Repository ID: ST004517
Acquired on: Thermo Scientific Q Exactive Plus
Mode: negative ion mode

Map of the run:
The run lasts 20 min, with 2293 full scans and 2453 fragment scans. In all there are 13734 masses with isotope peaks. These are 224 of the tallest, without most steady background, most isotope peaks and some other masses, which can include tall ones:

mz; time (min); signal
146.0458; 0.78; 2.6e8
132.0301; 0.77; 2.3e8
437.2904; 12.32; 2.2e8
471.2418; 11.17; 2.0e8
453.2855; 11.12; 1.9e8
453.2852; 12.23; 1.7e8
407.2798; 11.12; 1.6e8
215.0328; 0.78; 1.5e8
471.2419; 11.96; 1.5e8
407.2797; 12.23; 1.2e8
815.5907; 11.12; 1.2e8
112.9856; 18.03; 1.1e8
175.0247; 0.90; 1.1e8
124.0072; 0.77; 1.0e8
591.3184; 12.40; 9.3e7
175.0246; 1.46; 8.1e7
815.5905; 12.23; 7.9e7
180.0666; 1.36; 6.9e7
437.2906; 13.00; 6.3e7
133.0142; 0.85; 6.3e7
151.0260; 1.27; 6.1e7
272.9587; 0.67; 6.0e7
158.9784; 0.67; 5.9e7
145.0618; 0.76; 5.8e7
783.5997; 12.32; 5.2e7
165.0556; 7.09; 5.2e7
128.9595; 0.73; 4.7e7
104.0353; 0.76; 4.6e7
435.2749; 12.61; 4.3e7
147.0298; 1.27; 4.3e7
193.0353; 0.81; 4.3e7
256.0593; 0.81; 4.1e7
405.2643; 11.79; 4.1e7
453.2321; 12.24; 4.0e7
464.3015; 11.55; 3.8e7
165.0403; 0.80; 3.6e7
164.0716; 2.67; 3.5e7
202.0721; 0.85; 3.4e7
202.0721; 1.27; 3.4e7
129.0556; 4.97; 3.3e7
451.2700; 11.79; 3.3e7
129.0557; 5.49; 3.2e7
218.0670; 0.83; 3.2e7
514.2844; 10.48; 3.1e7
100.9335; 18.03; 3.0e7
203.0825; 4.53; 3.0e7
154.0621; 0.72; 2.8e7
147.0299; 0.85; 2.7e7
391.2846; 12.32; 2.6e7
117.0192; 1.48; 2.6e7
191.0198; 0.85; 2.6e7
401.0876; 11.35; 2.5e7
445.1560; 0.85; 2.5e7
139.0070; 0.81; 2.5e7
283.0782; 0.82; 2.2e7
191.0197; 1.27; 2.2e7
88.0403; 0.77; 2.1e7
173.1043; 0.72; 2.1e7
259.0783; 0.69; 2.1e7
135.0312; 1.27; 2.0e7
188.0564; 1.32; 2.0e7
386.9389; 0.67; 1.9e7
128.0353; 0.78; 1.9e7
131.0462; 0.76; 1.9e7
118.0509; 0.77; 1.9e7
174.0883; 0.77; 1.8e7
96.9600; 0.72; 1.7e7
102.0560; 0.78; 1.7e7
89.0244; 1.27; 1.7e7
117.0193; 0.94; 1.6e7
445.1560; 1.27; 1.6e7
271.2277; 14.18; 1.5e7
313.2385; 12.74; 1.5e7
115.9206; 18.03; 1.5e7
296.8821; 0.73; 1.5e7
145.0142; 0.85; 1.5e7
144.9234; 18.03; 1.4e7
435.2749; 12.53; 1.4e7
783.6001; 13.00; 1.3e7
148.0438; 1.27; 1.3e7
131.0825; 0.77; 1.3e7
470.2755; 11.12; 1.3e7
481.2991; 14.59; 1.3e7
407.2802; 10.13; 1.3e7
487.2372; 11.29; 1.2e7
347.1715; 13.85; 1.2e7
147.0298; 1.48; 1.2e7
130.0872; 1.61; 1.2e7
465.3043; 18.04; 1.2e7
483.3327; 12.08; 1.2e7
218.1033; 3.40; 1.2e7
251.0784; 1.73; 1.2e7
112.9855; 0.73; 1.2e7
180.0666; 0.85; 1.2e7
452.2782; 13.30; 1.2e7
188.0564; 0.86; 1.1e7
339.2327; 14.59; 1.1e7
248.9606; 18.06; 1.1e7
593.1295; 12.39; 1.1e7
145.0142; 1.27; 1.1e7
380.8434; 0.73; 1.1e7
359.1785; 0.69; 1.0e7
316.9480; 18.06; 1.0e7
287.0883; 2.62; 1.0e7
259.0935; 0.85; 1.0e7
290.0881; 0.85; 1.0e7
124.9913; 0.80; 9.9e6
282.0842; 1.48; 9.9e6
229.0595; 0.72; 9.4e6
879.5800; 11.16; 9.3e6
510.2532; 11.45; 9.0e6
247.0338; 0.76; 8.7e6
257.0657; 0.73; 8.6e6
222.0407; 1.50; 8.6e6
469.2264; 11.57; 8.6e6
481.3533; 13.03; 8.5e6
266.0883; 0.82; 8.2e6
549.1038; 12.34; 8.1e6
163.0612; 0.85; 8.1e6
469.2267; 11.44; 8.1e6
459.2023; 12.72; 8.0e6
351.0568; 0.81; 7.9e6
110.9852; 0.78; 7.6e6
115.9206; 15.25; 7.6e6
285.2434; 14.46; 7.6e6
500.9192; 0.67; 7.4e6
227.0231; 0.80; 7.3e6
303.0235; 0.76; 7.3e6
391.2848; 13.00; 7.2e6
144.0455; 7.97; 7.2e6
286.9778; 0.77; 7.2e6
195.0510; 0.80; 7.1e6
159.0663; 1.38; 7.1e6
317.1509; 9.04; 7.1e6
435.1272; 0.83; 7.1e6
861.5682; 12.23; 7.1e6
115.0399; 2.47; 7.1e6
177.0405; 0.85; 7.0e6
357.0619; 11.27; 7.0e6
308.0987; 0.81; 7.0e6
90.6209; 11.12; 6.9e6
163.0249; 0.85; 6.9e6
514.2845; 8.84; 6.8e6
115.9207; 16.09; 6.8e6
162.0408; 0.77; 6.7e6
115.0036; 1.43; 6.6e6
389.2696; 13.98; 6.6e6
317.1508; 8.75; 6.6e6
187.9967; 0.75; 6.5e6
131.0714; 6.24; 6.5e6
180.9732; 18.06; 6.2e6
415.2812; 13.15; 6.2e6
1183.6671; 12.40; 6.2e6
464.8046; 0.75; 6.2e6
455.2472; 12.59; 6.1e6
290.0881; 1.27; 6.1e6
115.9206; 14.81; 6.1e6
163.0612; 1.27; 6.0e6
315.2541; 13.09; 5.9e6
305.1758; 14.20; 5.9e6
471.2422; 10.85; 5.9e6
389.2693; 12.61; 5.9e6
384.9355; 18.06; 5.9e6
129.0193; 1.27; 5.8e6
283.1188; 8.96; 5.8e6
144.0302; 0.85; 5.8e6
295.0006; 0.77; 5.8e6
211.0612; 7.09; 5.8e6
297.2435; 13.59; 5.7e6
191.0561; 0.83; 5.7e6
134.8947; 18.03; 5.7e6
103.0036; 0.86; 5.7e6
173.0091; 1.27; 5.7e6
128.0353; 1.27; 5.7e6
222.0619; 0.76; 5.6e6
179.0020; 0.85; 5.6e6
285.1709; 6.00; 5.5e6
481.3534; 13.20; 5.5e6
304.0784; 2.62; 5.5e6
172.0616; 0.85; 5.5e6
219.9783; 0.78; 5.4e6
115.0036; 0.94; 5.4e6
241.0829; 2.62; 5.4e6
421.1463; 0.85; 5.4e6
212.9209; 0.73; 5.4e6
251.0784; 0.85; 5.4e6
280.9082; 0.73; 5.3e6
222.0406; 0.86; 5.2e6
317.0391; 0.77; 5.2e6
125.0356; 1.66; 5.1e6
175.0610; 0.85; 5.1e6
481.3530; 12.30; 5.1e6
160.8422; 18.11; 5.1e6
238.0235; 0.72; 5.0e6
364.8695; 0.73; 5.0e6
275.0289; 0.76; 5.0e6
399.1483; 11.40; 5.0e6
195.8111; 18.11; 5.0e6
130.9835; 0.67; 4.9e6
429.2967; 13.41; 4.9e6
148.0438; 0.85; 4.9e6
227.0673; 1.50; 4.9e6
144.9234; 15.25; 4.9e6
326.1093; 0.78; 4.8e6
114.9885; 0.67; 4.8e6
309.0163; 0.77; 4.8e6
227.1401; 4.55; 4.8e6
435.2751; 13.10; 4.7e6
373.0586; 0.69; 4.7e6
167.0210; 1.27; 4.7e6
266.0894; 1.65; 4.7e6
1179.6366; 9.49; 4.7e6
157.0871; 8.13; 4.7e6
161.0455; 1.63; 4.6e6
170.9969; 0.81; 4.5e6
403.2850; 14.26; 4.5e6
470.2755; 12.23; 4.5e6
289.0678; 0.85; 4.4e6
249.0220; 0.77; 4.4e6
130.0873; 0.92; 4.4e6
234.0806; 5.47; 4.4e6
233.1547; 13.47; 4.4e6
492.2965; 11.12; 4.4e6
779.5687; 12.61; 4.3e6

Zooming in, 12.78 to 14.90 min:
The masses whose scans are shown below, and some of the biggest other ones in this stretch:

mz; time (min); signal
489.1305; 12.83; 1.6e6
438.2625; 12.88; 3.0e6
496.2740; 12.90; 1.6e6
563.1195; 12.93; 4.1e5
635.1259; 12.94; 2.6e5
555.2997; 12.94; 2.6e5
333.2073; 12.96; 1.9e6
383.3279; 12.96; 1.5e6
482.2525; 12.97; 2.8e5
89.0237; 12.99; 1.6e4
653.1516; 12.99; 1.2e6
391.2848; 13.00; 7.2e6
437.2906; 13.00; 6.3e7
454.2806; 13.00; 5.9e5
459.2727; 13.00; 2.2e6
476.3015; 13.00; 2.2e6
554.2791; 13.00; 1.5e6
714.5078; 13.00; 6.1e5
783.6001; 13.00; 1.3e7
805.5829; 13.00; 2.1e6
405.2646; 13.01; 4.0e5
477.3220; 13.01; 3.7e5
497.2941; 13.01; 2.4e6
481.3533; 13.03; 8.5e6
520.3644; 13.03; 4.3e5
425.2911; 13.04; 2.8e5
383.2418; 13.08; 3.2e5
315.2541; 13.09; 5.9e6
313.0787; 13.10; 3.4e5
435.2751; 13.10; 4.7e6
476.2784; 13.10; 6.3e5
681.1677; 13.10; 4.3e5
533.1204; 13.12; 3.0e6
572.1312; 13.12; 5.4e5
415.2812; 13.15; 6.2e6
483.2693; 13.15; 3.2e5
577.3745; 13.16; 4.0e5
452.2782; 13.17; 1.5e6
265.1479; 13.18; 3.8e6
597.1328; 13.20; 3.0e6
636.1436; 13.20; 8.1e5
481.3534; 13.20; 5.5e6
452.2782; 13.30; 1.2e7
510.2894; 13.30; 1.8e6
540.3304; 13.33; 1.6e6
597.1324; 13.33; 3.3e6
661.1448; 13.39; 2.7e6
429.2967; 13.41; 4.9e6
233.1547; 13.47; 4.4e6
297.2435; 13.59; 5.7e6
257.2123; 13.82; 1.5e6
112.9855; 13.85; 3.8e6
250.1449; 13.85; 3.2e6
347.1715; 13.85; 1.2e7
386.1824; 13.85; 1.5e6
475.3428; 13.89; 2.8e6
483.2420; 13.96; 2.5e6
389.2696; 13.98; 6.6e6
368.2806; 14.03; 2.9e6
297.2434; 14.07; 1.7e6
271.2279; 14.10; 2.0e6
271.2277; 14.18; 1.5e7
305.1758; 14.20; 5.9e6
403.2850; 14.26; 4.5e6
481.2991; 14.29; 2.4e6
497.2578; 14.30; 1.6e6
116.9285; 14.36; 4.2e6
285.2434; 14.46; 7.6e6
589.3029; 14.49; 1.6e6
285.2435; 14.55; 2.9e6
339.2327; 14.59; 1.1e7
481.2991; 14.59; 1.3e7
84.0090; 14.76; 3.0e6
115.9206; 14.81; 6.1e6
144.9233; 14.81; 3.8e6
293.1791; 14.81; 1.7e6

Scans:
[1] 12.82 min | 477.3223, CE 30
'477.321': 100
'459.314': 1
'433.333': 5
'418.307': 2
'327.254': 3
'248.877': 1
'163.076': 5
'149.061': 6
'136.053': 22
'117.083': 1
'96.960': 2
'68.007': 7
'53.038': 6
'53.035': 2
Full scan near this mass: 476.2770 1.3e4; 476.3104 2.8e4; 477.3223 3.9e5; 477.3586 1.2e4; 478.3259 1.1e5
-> Ion formula probably C28H45O6-. Estimated probability 0.71.
Assigned peaks:
- 136.053 C8H8O2-•
- 149.061 C9H9O2-
- 163.076 C10H11O2-
- 327.254 C19H35O4-
- 477.321 C28H45O6- (precursor)

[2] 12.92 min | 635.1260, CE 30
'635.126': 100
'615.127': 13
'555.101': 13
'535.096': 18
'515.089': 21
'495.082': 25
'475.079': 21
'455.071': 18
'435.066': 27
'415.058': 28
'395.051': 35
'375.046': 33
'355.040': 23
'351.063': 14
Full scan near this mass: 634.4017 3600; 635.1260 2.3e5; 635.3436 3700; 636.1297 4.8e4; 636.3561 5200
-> Formula candidates: C39H21F2N2O3S-, score 0.15.

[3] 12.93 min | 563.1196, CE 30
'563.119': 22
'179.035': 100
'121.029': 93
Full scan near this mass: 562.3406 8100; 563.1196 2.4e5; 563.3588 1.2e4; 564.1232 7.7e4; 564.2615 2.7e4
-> C29H23O12-; most likely C29H24O12 as [M-H]-. No structure assigned. Estimated probability 0.76.
Assigned peaks:
- 121.029 C7H5O2-
- 179.035 C9H7O4-
- 563.119 C29H23O12- (precursor)

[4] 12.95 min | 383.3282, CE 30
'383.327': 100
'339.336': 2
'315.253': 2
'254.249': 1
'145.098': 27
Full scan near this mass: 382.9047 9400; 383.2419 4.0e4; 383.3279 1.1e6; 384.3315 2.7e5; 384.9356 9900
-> [M-H]- of C22H44N2O3; a weak lead is 2-amino-6-(hexadecanoylamino)hexanoic acid, CCCCCCCCCCCCCCCC(=O)NCCCCC(N)C(=O)O or something close to it. Estimated probability 0.67.
Assigned peaks:
- 145.098 C6H13N2O2-
- 254.249 C16H32NO-
- 383.327 C22H43N2O3- (precursor)

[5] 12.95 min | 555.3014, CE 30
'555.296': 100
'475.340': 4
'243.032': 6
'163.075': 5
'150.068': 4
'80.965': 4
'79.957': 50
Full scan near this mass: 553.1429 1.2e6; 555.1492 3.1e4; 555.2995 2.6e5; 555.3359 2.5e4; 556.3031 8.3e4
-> C29H47O8S-; most likely C29H48O8S as [M-H]-. No structure assigned. Estimated probability 0.96.
Assigned peaks:
- 80.965 HO3S-
- 163.075 C10H11O2-
- 243.032 C10H11O5S-
- 555.296 C29H47O8S- (precursor)

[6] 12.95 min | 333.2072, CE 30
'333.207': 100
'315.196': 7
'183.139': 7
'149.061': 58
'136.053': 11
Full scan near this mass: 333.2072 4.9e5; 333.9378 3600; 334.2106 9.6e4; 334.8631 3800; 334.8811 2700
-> Tentatively 7'-Carboxy-gamma-chromanol, Cc1c(O)cc2c(c1C)OC(C)(CCCC(C)CCC(=O)O)CC2 (C20H30O4, [M-H]-). Estimated probability 0.56. Class: Benzopyrans.
Candidates for C20H30O4 [M-H]-, with the chance of each:
- 7'-Carboxy-gamma-chromanol, Cc1c(O)cc2c(c1C)OC(C)(CCCC(C)CCC(=O)O)CC2: 0.56
- something else: 0.44
Assigned peaks:
- 136.053 C8H8O2-•
- 149.061 C9H9O2-
- 183.139 C11H19O2-
- 315.196 C20H27O3- (loss of H2O)
- 333.207 C20H29O4- (precursor)

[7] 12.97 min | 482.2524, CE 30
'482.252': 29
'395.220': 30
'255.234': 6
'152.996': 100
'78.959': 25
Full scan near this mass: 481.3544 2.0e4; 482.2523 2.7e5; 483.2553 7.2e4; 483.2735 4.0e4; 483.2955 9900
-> A weak lead: LPS 15:0, C21H42NO9P, [M-H]-. Estimated probability 0.54.
Assigned peaks:
- 78.959 O3P-
- 152.996 C3H6O5P-
- 395.220 C18H36O7P- (loss of C3H5NO2)
- 482.252 C21H41NO9P- (precursor)

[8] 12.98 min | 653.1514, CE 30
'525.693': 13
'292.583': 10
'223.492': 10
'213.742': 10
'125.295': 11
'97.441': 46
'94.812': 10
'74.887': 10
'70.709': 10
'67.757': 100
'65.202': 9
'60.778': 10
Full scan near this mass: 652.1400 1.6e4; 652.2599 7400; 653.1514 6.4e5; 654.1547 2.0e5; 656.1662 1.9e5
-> Ion formula probably C32H29O15-. A better scan would help confirm this. Some main peaks are unassigned, so the spectrum may be mixed.

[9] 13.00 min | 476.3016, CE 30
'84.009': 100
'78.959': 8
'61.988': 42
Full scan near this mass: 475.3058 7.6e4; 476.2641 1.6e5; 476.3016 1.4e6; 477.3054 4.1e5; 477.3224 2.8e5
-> Ion formula probably C27H42NO6-. The call may need more than this one scan. Estimated probability 0.52.
Assigned peaks:
- 84.009 C3H2NO2-

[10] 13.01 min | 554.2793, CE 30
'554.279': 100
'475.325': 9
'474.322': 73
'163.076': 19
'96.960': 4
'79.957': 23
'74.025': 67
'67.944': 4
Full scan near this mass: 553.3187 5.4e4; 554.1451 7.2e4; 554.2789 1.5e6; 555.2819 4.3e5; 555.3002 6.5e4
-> Mass differences fit SO3 to 474.322. Formula candidates: C28H44NO8S-, score 0.47.

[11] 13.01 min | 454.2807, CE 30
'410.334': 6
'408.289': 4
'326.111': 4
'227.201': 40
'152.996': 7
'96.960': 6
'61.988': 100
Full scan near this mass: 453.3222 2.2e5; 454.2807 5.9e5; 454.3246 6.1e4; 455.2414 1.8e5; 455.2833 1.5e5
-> Ion formula probably C24H40NO7-. A better scan would help confirm this. Estimated probability 0.82.
Assigned peaks:
- 227.201 C14H27O2-

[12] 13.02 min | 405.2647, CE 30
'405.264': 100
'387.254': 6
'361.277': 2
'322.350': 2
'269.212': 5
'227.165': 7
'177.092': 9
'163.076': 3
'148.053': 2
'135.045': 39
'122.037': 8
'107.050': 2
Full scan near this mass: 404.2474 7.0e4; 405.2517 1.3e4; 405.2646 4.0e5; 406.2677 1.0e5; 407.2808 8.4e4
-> Ion formula C24H37O5-; adduct and structure open. Estimated probability 1.00.
Assigned peaks:
- 107.050 C7H7O-
- 122.037 C7H6O2-•
- 135.045 C8H7O2-
- 163.076 C10H11O2-
- 177.092 C11H13O2-
- 227.165 C13H23O3-
- 269.212 C16H29O3-
- 387.254 C24H35O4- (loss of H2O)
- 405.264 C24H37O5- (precursor)

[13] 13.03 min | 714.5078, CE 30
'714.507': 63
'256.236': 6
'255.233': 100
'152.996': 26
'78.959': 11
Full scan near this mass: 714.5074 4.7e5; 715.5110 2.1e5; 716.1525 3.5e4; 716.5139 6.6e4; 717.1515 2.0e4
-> C39H73NO8P-; most likely C39H74NO8P as [M-H]-. No structure assigned. Estimated probability 0.99.
Candidates for C39H74NO8P [M-H]-, with the chance of each:
- LNAPE 16:0/N-18:2, CCCCCC=CCC=CCCCCCCCC(=O)NCCOP(=O)(O)OCC(O)COC(=O)CCCCCCCCCCCCCCC: 0.17
- CCCC=CCC=CCCCCCCCC(=O)NCCOP(=O)(O)OCC(O)COC(=O)CCCCCCCCCCCCCCCCC: 0.04
- CCCCC=CCC=CCCCCCCCC(=O)NCCOP(=O)(O)OCC(O)COC(=O)CCCCCCCCCCCCCCCC: 0.04
- CCCCCCC=CCC=CCCCCCCCC(=O)NCCOP(=O)(O)OCC(O)COC(=O)CCCCCCCCCCCCCC: 0.04
- something else: 0.71
Assigned peaks:
- 78.959 O3P-
- 152.996 C3H6O5P-
- 255.233 C16H31O2-
- 714.507 C39H73NO8P- (precursor)

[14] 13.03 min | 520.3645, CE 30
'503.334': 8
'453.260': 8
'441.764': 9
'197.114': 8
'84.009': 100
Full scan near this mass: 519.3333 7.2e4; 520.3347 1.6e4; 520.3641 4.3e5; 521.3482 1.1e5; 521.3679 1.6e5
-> Formula candidates: C30H50NO6-, score 0.69. If right, neutral C30H51NO6, [M-H]-.

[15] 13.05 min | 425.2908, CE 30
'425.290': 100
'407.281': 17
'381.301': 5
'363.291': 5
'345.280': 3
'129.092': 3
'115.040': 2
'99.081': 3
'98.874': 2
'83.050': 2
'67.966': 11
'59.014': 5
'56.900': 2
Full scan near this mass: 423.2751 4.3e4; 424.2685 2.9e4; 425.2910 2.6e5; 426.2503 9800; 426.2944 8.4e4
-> C24H41O6-; most likely C24H42O6 as [M-H]-. No structure assigned.

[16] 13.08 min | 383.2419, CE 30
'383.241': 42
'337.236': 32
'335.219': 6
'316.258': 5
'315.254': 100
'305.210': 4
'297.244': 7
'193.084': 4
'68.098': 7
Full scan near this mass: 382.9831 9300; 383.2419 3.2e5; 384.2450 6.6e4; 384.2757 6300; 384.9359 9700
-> Ion formula probably C19H36NaO6-. Another ion of the same compound would help confirm this. Estimated probability 0.76.
Assigned peaks:
- 193.084 C9H14NaO3-
- 305.210 C17H30NaO3- (loss of C2H6O3)
- 315.254 C18H35O4- (loss of CHNaO2)
- 335.219 C18H32NaO4- (loss of CH4O2)
- 337.236 C18H34NaO4- (loss of CH2O2)
- 383.241 C19H36NaO6- (precursor)

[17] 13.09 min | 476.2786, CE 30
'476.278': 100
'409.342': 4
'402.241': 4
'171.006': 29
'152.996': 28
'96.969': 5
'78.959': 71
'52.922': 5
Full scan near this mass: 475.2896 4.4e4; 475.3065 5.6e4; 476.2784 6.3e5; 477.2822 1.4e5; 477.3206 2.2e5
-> Likely GP-NAE 18:2, CCCCCC=CCC=CCCCCCCCC(=O)NCCOP(=O)(O)OCC(O)CO or a close isomer (C23H44NO7P, [M-H]-). Estimated probability 0.77.
Assigned peaks:
- 78.959 O3P-
- 96.969 H2O4P-
- 152.996 C3H6O5P-
- 171.006 C3H8O6P-
- 402.241 C20H37NO5P- (loss of C3H6O2)
- 476.278 C23H43NO7P- (precursor)

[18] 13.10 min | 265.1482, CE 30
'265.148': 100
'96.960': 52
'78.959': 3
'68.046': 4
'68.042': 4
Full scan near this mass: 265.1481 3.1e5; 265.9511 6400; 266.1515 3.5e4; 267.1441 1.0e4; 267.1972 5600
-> C12H25O4S-; most likely C12H26O4S as [M-H]-. No structure assigned. Estimated probability 0.78. Class: Organic sulfuric acids and derivatives.
Assigned peaks:
- 96.960 HO4S-
- 265.148 C12H25O4S- (precursor)

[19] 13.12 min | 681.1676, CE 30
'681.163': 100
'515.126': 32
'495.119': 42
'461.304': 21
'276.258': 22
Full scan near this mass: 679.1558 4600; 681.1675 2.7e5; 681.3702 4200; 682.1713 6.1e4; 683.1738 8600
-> Ion formula probably C30H33O18-.

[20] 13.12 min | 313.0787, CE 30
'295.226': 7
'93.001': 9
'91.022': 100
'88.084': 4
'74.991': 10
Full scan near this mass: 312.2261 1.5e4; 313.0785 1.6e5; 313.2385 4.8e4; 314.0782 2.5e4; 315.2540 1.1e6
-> Formula candidates: C11H21O6S2-, score 0.75. If right, neutral C11H22O6S2, [M-H]-. Assuming C11H21O6S2-: assigned ions: 93.001 C2H5O2S-, 91.022 C3H7OS-, 74.991 C2H3OS-.

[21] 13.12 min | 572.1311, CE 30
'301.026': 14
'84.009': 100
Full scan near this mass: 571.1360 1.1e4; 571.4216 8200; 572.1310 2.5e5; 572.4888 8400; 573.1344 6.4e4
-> Formula candidates: C29H22N3O10-, score 0.35; C27H27NO11P-, score 0.24.

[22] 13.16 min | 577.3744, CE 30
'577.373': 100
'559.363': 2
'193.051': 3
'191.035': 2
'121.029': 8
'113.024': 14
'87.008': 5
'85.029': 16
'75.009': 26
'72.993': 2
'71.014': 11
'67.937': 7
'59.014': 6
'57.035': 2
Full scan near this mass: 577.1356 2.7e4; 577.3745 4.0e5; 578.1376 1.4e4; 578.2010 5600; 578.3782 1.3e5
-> C33H53O8-; most likely C33H54O8 as [M-H]-. No structure assigned. Estimated probability 0.80.
Assigned peaks:
- 57.035 C3H5O-
- 59.014 C2H3O2-
- 71.014 C3H3O2-
- 72.993 C2HO3-
- 75.009 C2H3O3-
- 85.029 C4H5O2-
- 87.008 C3H3O3-
- 113.024 C5H5O3-
- 121.029 C7H5O2-
- 191.035 C10H7O4-
- 559.363 C33H51O7- (loss of H2O)
- 577.373 C33H53O8- (precursor)

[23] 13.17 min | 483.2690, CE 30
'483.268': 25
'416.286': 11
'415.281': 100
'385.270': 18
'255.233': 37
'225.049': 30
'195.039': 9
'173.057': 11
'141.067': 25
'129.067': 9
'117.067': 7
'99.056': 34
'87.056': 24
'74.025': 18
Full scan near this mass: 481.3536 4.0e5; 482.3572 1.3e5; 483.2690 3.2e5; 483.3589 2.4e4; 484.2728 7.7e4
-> Ion formula probably C22H40N2NaO8-. Another ion of the same compound would help confirm this. Estimated probability 0.70.
Assigned peaks:
- 74.025 C2H4NO2-
- 87.056 C3H7N2O-
- 99.056 C4H7N2O-
- 117.067 C4H9N2O2-
- 129.067 C5H9N2O2-
- 141.067 C6H9N2O2-
- 195.039 C6H8N2NaO4-
- 225.049 C7H10N2NaO5-
- 255.233 C16H31O2-
- 385.270 C20H37N2O5- (loss of C2H3NaO3)
- 415.281 C21H39N2O6- (loss of CHNaO2)
- 483.268 C22H40N2NaO8- (precursor)

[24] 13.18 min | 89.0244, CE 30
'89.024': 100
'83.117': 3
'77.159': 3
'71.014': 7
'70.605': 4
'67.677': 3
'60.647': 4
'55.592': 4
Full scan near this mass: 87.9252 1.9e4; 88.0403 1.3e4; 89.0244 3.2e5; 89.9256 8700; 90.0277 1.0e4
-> Ion formula C3H5O3-; adduct and structure open. A better scan would help confirm this.

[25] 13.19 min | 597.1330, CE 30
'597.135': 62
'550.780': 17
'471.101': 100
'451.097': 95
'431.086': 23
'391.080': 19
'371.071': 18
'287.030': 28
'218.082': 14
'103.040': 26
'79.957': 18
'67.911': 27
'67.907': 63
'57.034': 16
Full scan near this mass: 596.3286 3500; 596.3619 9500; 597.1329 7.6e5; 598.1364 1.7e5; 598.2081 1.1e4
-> Not annotated.

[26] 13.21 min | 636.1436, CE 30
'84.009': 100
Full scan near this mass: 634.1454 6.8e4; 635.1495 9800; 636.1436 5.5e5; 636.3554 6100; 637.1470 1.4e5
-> Formula candidates: C35H27NO9P-, score 0.35.

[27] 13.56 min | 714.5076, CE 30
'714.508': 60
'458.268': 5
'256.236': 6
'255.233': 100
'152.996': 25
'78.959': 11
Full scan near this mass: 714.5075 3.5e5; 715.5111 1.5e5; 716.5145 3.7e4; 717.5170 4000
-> C39H73NO8P-; most likely C39H74NO8P as [M-H]-. No structure assigned. Estimated probability 0.99. Class: Glycerophospholipids.
Candidates for C39H74NO8P [M-H]-, with the chance of each:
- LNAPE 16:0/N-18:2, CCCCCC=CCC=CCCCCCCCC(=O)NCCOP(=O)(O)OCC(O)COC(=O)CCCCCCCCCCCCCCC: 0.17
- CCCC=CCC=CCCCCCCCC(=O)NCCOP(=O)(O)OCC(O)COC(=O)CCCCCCCCCCCCCCCCC: 0.04
- CCCCC=CCC=CCCCCCCCC(=O)NCCOP(=O)(O)OCC(O)COC(=O)CCCCCCCCCCCCCCCC: 0.04
- CCCCCCC=CCC=CCCCCCCCC(=O)NCCOP(=O)(O)OCC(O)COC(=O)CCCCCCCCCCCCCC: 0.04
- something else: 0.71
Assigned peaks:
- 78.959 O3P-
- 152.996 C3H6O5P-
- 255.233 C16H31O2-
- 458.268 C23H41NO6P-
- 714.508 C39H73NO8P- (precursor)

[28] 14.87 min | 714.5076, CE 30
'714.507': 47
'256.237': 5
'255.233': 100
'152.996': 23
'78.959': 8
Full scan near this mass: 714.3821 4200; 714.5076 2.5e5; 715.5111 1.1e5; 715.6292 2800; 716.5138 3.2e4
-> C39H73NO8P-; most likely C39H74NO8P as [M-H]-. No structure assigned. Estimated probability 0.99. Class: Glycerophospholipids.
Candidates for C39H74NO8P [M-H]-, with the chance of each:
- LNAPE 16:0/N-18:2, CCCCCC=CCC=CCCCCCCCC(=O)NCCOP(=O)(O)OCC(O)COC(=O)CCCCCCCCCCCCCCC: 0.17
- CCCC=CCC=CCCCCCCCC(=O)NCCOP(=O)(O)OCC(O)COC(=O)CCCCCCCCCCCCCCCCC: 0.04
- CCCCC=CCC=CCCCCCCCC(=O)NCCOP(=O)(O)OCC(O)COC(=O)CCCCCCCCCCCCCCCC: 0.04
- CCCCCCC=CCC=CCCCCCCCC(=O)NCCOP(=O)(O)OCC(O)COC(=O)CCCCCCCCCCCCCC: 0.04
- something else: 0.71
Assigned peaks:
- 78.959 O3P-
- 152.996 C3H6O5P-
- 255.233 C16H31O2-
- 714.507 C39H73NO8P- (precursor)

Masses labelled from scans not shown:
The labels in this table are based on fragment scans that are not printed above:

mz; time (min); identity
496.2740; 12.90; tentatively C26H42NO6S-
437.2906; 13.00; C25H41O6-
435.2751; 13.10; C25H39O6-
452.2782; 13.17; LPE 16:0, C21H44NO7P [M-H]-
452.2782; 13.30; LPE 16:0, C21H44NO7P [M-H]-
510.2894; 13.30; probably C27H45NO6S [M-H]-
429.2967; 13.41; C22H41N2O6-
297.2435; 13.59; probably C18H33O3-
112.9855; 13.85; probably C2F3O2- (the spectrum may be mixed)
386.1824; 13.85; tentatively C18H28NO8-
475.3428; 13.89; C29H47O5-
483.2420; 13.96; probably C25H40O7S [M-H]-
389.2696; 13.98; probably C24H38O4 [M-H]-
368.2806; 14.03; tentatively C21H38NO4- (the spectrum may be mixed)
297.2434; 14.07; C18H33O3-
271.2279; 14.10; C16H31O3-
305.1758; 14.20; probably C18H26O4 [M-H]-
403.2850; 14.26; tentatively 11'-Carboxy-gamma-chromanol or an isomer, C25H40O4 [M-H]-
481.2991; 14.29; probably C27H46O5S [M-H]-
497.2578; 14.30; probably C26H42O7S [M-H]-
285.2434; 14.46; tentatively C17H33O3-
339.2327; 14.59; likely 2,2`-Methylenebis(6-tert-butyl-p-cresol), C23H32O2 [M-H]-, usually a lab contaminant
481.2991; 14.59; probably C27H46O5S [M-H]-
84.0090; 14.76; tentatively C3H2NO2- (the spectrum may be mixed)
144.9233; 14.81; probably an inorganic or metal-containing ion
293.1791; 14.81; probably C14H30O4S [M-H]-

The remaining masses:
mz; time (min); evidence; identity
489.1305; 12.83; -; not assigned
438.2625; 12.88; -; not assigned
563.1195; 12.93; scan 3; probably C29H24O12 [M-H]-
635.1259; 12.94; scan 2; not assigned
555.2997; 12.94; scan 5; probably C29H48O8S [M-H]-
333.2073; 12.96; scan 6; tentatively 7'-Carboxy-gamma-chromanol, C20H30O4 [M-H]-
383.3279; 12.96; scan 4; tentatively 2-amino-6-(hexadecanoylamino)hexanoic acid or an isomer, C22H44N2O3 [M-H]-
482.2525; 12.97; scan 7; tentatively LPS 15:0, C21H42NO9P [M-H]-
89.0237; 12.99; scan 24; probably C3H5O3-
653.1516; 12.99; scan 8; tentatively C32H29O15- (the spectrum may be mixed)
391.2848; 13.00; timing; probably [M-H]- of the molecule that gives 437.2906 (C24H40O4)
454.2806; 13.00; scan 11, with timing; probably [M+NO3]- of the molecule that gives 437.2906 (C24H40O4)
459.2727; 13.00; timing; probably [M-H+HCOONa]- of the molecule that gives 437.2906 (C24H40O4)
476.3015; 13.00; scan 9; tentatively C27H42NO6-
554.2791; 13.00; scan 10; not assigned
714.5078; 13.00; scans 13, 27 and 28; probably C39H74NO8P [M-H]-
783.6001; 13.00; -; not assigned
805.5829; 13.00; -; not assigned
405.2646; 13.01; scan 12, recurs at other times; C24H37O5- (perhaps background, or a peak's tail)
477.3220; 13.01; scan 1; tentatively C28H45O6-
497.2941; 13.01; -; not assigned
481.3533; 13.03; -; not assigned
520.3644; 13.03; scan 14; not assigned
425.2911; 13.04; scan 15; probably C24H42O6 [M-H]-
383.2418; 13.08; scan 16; tentatively C19H36NaO6-
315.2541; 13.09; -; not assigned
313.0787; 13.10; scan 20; not assigned
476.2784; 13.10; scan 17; likely GP-NAE 18:2 or an isomer, C23H44NO7P [M-H]-
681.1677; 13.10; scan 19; tentatively C30H33O18-
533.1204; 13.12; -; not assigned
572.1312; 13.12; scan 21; not assigned
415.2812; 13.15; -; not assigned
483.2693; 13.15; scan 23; tentatively C22H40N2NaO8-
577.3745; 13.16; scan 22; probably C33H54O8 [M-H]-
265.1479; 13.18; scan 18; probably C12H26O4S [M-H]-
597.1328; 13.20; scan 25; not assigned
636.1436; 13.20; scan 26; not assigned
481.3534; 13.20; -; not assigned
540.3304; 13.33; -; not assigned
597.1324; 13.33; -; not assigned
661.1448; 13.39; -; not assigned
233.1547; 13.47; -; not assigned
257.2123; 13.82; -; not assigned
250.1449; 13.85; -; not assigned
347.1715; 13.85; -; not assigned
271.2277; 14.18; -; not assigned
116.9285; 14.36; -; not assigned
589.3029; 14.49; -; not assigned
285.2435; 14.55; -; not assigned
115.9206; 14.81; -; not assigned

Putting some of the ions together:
- At 13.00 min, 4 masses probably come from one molecule, C24H40O4: 437.2906 [M+HCOO]-, 391.2848 [M-H]-, 454.2806 [M+NO3]- and 459.2727 [M-H+HCOONa]-.